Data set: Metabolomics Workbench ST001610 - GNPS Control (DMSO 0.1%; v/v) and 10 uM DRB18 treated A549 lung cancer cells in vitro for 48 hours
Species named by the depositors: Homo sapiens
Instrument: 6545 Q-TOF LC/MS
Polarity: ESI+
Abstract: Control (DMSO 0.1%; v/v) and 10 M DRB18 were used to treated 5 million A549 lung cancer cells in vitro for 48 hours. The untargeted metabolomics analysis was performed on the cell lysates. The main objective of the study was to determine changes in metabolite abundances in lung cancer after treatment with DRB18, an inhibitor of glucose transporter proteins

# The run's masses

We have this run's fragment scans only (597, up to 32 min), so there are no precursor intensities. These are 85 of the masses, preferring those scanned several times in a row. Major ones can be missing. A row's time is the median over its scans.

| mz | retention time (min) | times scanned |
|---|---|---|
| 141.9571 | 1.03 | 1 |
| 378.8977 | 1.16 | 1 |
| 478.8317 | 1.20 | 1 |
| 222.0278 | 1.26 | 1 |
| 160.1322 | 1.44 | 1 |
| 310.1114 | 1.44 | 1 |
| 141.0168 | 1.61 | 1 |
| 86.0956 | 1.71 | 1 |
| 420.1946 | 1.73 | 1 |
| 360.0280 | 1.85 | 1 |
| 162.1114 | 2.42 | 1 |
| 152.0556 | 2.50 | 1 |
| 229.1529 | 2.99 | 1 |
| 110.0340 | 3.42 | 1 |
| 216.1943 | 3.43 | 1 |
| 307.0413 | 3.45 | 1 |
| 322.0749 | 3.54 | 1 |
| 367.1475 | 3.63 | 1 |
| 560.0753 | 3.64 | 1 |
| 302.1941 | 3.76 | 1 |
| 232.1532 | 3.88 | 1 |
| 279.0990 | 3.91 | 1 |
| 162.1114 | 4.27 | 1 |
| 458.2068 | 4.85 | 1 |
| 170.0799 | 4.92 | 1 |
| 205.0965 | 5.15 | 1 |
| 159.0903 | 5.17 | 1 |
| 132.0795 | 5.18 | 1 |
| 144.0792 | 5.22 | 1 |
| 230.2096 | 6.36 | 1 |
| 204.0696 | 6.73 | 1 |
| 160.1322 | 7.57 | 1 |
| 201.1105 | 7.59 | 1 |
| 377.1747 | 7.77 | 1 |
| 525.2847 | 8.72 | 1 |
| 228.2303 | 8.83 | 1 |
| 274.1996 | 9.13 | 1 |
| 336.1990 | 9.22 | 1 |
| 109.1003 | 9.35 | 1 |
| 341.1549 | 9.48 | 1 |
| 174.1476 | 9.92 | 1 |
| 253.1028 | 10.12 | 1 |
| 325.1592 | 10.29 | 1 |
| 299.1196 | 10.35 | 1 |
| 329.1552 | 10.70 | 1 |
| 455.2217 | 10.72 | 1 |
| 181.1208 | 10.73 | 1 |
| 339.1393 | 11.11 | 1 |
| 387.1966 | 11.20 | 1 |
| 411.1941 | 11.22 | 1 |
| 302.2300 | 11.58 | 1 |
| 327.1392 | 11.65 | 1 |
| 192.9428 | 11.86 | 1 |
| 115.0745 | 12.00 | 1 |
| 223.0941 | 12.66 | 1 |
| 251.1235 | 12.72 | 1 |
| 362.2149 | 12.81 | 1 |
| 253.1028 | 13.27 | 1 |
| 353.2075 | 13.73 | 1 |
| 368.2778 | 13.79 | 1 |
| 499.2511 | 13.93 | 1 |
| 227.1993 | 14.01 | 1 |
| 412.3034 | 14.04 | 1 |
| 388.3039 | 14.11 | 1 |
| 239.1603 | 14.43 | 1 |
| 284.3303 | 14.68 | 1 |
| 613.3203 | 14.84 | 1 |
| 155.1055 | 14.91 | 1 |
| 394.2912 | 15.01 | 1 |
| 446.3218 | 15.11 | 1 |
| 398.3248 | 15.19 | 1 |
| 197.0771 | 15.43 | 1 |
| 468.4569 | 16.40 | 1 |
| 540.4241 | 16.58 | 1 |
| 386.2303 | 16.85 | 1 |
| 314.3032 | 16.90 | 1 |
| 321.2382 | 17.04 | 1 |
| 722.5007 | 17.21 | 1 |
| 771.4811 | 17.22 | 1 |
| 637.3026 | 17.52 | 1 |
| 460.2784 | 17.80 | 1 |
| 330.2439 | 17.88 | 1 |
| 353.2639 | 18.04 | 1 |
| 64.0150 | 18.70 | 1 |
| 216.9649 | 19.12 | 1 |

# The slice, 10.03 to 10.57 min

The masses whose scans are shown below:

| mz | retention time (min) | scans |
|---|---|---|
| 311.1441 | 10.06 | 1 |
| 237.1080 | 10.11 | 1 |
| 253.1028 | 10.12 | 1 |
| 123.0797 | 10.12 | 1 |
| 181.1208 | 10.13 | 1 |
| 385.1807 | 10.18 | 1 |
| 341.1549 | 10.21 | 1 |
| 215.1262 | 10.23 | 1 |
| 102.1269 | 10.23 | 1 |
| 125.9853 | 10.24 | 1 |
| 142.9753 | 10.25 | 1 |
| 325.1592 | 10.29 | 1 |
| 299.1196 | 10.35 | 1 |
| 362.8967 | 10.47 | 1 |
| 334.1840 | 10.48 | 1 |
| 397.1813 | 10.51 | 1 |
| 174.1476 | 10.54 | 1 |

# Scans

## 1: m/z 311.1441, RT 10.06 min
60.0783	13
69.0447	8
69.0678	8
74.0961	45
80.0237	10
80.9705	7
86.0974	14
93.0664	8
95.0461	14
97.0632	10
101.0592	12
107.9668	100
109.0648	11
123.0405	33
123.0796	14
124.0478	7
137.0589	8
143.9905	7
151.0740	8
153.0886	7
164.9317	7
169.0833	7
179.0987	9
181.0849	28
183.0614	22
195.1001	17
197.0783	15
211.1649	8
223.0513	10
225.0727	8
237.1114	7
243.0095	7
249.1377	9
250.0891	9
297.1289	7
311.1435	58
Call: Low-mass fragments fit 109.0648 C7H9O+, 80.0237 C3H2N3+, 74.0961 C4H12N+, 69.0447 C3H5N2+. No formula scored well. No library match.

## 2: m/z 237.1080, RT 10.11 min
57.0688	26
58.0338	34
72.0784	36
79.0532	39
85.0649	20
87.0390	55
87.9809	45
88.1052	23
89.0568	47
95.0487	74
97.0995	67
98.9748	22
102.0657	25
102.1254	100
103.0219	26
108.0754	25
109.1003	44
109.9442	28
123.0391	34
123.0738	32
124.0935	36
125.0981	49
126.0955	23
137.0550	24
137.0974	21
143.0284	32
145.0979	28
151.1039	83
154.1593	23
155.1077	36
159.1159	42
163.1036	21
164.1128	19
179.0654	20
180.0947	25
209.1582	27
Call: Ion formula probably C11H18NaO4+. This spectrum alone may not be enough to confirm it. Much of the strong signal is not assigned to this ion.

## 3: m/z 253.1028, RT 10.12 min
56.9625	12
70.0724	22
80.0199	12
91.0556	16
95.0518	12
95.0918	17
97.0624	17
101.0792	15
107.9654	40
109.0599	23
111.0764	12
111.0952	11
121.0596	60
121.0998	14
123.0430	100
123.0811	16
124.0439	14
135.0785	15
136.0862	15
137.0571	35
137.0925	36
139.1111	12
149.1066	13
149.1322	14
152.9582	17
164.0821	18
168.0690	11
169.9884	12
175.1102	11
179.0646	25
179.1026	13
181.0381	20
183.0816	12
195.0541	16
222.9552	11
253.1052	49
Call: Ion formula probably C11H18NaO5+. This spectrum alone may not be enough to confirm it.

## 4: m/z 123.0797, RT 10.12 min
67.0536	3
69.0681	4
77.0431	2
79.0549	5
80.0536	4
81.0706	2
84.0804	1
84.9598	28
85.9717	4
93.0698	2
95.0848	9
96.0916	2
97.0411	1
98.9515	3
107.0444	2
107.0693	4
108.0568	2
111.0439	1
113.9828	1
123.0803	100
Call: Composition C8H11O+; not identified further.

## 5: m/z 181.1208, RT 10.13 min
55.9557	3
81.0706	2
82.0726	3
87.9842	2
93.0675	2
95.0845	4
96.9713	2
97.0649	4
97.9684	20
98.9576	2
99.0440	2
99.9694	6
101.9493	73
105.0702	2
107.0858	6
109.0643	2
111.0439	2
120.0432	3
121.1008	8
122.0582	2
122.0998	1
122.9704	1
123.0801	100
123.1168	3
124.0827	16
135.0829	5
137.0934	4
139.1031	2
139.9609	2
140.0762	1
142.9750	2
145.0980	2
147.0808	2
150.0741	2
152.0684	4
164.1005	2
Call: Low-mass fragments fit 121.1008 C9H13+, 107.0858 C8H11+. No formula scored well. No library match.

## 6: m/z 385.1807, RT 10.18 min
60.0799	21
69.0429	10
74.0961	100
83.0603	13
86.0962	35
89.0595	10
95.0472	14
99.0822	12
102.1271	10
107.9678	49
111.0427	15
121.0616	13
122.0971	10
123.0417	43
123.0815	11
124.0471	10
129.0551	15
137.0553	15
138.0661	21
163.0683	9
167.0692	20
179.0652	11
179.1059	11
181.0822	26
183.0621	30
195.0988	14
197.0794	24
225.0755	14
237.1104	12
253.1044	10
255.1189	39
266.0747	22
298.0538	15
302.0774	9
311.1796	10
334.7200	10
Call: Low-mass fragments fit 129.0551 C6H9O3+, 122.0971 C8H12N+, 102.1271 C6H16N+, 89.0595 C4H9O2+, 86.0962 C5H12N+, 83.0603 C4H7N2+, 74.0961 C4H12N+, 60.0799 C3H10N+. Often a marker: 86.0962 (leucine or isoleucine immonium); isomers are possible. No formula scored well. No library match.

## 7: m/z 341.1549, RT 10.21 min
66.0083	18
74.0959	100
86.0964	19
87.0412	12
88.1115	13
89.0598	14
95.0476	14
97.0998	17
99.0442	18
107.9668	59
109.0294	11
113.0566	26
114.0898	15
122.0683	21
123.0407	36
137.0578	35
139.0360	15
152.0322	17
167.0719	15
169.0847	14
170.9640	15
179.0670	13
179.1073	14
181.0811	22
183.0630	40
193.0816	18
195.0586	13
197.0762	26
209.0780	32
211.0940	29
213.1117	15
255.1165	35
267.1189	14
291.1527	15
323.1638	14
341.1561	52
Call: Low-mass fragments fit 99.0442 C5H7O2+, 97.0998 C7H13+, 89.0598 C4H9O2+, 88.1115 C5H14N+, 86.0964 C5H12N+, 74.0959 C4H12N+. Often a marker: 86.0964 (leucine or isoleucine immonium); isomers are possible. No formula scored well. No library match.

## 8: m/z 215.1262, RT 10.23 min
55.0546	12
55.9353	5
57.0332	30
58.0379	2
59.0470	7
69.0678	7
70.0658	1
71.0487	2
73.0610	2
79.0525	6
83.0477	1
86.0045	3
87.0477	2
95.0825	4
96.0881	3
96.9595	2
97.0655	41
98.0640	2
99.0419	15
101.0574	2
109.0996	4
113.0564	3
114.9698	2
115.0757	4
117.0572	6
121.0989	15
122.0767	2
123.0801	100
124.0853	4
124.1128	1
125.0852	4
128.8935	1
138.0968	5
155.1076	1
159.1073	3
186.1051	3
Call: Ion formula probably C11H19O4+. This spectrum alone may not be enough to confirm it.
Peak formulas, by exact mass:
- 123.0801 C8H11O+ (C3H8O3 lost)
- 97.0655 C6H9O+
- 57.0332 C3H5O+
- 55.0546 C4H7+

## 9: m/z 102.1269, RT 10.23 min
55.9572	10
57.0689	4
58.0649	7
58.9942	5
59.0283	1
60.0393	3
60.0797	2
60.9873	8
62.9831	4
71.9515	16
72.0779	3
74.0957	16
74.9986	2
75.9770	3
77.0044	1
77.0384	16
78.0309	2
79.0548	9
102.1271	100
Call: Likely formula C6H15N ([M+H]+, ion C6H16N+).

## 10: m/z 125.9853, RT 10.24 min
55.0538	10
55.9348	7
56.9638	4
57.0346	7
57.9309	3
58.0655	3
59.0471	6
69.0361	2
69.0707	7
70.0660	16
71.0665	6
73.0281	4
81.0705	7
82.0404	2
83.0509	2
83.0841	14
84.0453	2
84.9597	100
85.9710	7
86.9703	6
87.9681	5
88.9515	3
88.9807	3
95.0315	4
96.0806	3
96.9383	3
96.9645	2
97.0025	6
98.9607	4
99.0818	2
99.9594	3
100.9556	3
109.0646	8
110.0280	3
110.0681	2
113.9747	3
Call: No formula scored well. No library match.

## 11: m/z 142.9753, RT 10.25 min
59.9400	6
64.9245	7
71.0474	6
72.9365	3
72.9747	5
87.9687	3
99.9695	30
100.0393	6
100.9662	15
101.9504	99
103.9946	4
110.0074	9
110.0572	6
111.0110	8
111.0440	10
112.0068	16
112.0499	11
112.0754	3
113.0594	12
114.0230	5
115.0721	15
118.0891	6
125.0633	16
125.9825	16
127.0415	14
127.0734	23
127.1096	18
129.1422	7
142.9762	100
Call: Neutral losses: C2H2O to 100.9662, HNCO to 99.9695. No formula scored well. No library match.

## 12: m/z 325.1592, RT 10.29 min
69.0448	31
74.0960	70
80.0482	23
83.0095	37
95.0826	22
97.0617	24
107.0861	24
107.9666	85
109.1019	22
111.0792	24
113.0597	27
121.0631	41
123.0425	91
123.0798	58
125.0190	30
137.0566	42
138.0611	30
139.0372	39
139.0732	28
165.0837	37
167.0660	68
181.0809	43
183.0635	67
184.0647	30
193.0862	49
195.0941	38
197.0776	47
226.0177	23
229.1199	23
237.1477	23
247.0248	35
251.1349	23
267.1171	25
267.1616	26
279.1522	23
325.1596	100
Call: Low-mass fragments fit 109.1019 C8H13+, 107.0861 C8H11+, 74.0960 C4H12N+, 69.0448 C3H5N2+. No formula scored well. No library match.

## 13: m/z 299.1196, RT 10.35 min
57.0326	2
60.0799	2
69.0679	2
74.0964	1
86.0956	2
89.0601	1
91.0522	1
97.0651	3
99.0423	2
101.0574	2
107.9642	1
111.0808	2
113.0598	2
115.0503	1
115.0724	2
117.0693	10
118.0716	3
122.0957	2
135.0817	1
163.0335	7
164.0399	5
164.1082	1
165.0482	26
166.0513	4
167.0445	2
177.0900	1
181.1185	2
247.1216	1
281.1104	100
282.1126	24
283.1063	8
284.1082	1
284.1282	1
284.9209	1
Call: Likely formula C17H18N2OS ([M+H]+, ion C17H19N2OS+). Class: Benzimidazoles.
Chance of each structure for C17H18N2OS [M+H]+:
- Cc1ccc2nc(SCC(C)(O)c3ccccc3)[nH]c2c1: 23%
- something else: 77%
Peak formulas, by exact mass:
- 281.1104 C17H17N2S+ (H2O lost)
- 165.0482 C8H9N2S+
- 117.0693 C9H9+

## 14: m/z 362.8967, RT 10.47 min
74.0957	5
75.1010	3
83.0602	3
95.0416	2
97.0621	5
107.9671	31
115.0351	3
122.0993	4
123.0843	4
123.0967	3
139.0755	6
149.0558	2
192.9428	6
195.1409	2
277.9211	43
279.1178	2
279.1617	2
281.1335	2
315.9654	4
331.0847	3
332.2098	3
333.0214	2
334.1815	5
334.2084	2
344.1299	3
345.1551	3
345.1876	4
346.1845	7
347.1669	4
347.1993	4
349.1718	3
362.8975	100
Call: Low-mass fragments fit 83.0602 C4H7N2+, 74.0957 C4H12N+. No formula scored well. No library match.

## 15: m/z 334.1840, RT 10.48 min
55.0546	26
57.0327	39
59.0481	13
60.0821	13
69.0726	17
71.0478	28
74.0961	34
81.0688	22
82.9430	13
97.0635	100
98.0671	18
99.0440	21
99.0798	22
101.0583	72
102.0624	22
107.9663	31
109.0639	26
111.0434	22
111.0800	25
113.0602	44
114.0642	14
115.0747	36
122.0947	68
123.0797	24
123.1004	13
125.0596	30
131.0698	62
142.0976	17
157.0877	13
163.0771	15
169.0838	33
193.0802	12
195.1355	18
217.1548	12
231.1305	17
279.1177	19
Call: Ion formula probably C15H28NO7+. This spectrum alone may not be enough to confirm it.
Peak formulas, by exact mass:
- 157.0877 C11H11N+•
- 131.0698 C6H11O3+
- 125.0596 C7H9O2+
- 123.0797 C8H11O+
- 115.0747 C6H11O2+
- 113.0602 C6H9O2+
- 111.0800 C7H11O+
- 111.0434 C6H7O2+
- 109.0639 C7H9O+
- 101.0583 C5H9O2+
- 99.0798 C6H11O+
- 99.0440 C5H7O2+
- 97.0635 C6H9O+
- 81.0688 C6H9+
- 71.0478 C4H7O+
- 59.0481 C3H7O+
- 57.0327 C3H5O+
- 55.0546 C4H7+

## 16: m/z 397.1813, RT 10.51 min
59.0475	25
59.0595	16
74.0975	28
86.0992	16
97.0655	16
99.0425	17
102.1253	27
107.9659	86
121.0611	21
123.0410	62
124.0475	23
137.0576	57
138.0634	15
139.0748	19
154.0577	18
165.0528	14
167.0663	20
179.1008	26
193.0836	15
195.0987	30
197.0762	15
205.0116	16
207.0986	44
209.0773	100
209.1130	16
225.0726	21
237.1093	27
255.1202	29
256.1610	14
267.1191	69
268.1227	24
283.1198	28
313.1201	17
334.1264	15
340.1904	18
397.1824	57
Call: Low-mass fragments fit 97.0655 C6H9O+, 59.0595 C2H7N2+. No formula scored well. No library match.

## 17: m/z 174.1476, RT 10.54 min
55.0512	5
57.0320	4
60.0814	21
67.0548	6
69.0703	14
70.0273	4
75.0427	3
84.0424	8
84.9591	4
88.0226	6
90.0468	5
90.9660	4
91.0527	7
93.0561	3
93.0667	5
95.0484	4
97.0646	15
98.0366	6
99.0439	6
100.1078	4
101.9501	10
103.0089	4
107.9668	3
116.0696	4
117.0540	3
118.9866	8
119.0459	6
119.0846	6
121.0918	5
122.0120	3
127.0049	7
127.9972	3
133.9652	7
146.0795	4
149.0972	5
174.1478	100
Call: Composition C9H20NO2+; not identified further.

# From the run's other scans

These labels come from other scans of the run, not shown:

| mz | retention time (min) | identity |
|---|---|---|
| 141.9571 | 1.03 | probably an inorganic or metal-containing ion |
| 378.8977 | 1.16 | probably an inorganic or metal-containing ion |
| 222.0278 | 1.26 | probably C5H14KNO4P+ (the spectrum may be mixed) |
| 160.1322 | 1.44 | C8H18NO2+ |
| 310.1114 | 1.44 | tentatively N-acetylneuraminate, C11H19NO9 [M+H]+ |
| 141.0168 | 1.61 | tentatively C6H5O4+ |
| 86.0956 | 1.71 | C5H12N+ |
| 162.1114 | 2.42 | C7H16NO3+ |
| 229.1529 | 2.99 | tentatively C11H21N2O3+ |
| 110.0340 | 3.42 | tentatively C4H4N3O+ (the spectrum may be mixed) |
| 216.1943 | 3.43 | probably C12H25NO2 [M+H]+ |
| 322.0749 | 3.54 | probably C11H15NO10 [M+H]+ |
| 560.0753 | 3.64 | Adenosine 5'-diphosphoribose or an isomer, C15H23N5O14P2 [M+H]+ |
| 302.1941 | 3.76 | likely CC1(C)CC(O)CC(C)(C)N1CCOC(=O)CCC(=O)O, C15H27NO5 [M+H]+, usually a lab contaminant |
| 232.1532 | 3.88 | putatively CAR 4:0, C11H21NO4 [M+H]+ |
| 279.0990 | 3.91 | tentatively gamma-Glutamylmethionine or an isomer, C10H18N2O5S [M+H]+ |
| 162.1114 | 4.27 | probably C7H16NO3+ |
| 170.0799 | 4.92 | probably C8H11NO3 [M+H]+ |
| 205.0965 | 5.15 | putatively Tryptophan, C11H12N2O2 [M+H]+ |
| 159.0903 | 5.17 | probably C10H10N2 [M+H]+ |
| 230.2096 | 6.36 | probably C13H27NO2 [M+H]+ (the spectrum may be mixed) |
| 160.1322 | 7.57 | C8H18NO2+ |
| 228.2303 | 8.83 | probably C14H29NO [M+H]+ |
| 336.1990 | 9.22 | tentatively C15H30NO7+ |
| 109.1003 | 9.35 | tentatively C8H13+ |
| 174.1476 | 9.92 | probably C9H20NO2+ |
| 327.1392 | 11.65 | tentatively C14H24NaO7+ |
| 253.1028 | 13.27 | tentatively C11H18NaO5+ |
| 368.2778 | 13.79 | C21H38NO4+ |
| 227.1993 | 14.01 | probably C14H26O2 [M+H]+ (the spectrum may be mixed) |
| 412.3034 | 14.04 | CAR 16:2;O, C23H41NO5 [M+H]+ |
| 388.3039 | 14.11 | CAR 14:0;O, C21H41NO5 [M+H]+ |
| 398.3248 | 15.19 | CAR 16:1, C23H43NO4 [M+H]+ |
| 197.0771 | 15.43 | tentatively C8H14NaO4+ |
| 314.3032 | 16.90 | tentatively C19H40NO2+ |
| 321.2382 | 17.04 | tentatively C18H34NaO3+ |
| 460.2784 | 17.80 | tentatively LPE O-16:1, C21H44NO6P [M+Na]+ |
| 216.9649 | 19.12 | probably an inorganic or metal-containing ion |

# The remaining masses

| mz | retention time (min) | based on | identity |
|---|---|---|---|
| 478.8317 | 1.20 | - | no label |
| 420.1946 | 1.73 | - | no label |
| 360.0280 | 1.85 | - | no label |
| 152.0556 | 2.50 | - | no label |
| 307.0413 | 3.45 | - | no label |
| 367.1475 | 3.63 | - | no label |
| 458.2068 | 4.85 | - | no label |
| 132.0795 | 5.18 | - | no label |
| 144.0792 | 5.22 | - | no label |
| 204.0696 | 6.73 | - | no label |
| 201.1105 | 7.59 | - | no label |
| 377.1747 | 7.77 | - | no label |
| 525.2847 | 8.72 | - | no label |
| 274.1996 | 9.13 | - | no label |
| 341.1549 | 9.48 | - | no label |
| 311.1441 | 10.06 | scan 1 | no label |
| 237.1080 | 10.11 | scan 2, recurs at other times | tentatively C11H18NaO4+ (the spectrum may be mixed) (perhaps background, or a peak's tail) |
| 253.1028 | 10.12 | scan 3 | tentatively C11H18NaO5+ |
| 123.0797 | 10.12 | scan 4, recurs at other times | probably C8H11O+ (perhaps background, or a peak's tail) |
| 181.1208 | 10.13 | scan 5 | no label |
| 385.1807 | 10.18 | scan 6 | no label |
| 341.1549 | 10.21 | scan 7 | no label |
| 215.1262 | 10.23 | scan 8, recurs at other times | tentatively C11H19O4+ (perhaps background, or a peak's tail) |
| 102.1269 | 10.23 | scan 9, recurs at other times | probably C6H15N [M+H]+ (perhaps background, or a peak's tail) |
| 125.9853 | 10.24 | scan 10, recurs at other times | no label (perhaps background, or a peak's tail) |
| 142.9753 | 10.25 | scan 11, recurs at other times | no label (perhaps background, or a peak's tail) |
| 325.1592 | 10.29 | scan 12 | no label |
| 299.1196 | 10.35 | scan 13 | probably C17H18N2OS [M+H]+ |
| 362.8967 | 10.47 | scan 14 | no label |
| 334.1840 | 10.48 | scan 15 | tentatively C15H28NO7+ |
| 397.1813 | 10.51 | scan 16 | no label |
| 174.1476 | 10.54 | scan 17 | probably C9H20NO2+ |
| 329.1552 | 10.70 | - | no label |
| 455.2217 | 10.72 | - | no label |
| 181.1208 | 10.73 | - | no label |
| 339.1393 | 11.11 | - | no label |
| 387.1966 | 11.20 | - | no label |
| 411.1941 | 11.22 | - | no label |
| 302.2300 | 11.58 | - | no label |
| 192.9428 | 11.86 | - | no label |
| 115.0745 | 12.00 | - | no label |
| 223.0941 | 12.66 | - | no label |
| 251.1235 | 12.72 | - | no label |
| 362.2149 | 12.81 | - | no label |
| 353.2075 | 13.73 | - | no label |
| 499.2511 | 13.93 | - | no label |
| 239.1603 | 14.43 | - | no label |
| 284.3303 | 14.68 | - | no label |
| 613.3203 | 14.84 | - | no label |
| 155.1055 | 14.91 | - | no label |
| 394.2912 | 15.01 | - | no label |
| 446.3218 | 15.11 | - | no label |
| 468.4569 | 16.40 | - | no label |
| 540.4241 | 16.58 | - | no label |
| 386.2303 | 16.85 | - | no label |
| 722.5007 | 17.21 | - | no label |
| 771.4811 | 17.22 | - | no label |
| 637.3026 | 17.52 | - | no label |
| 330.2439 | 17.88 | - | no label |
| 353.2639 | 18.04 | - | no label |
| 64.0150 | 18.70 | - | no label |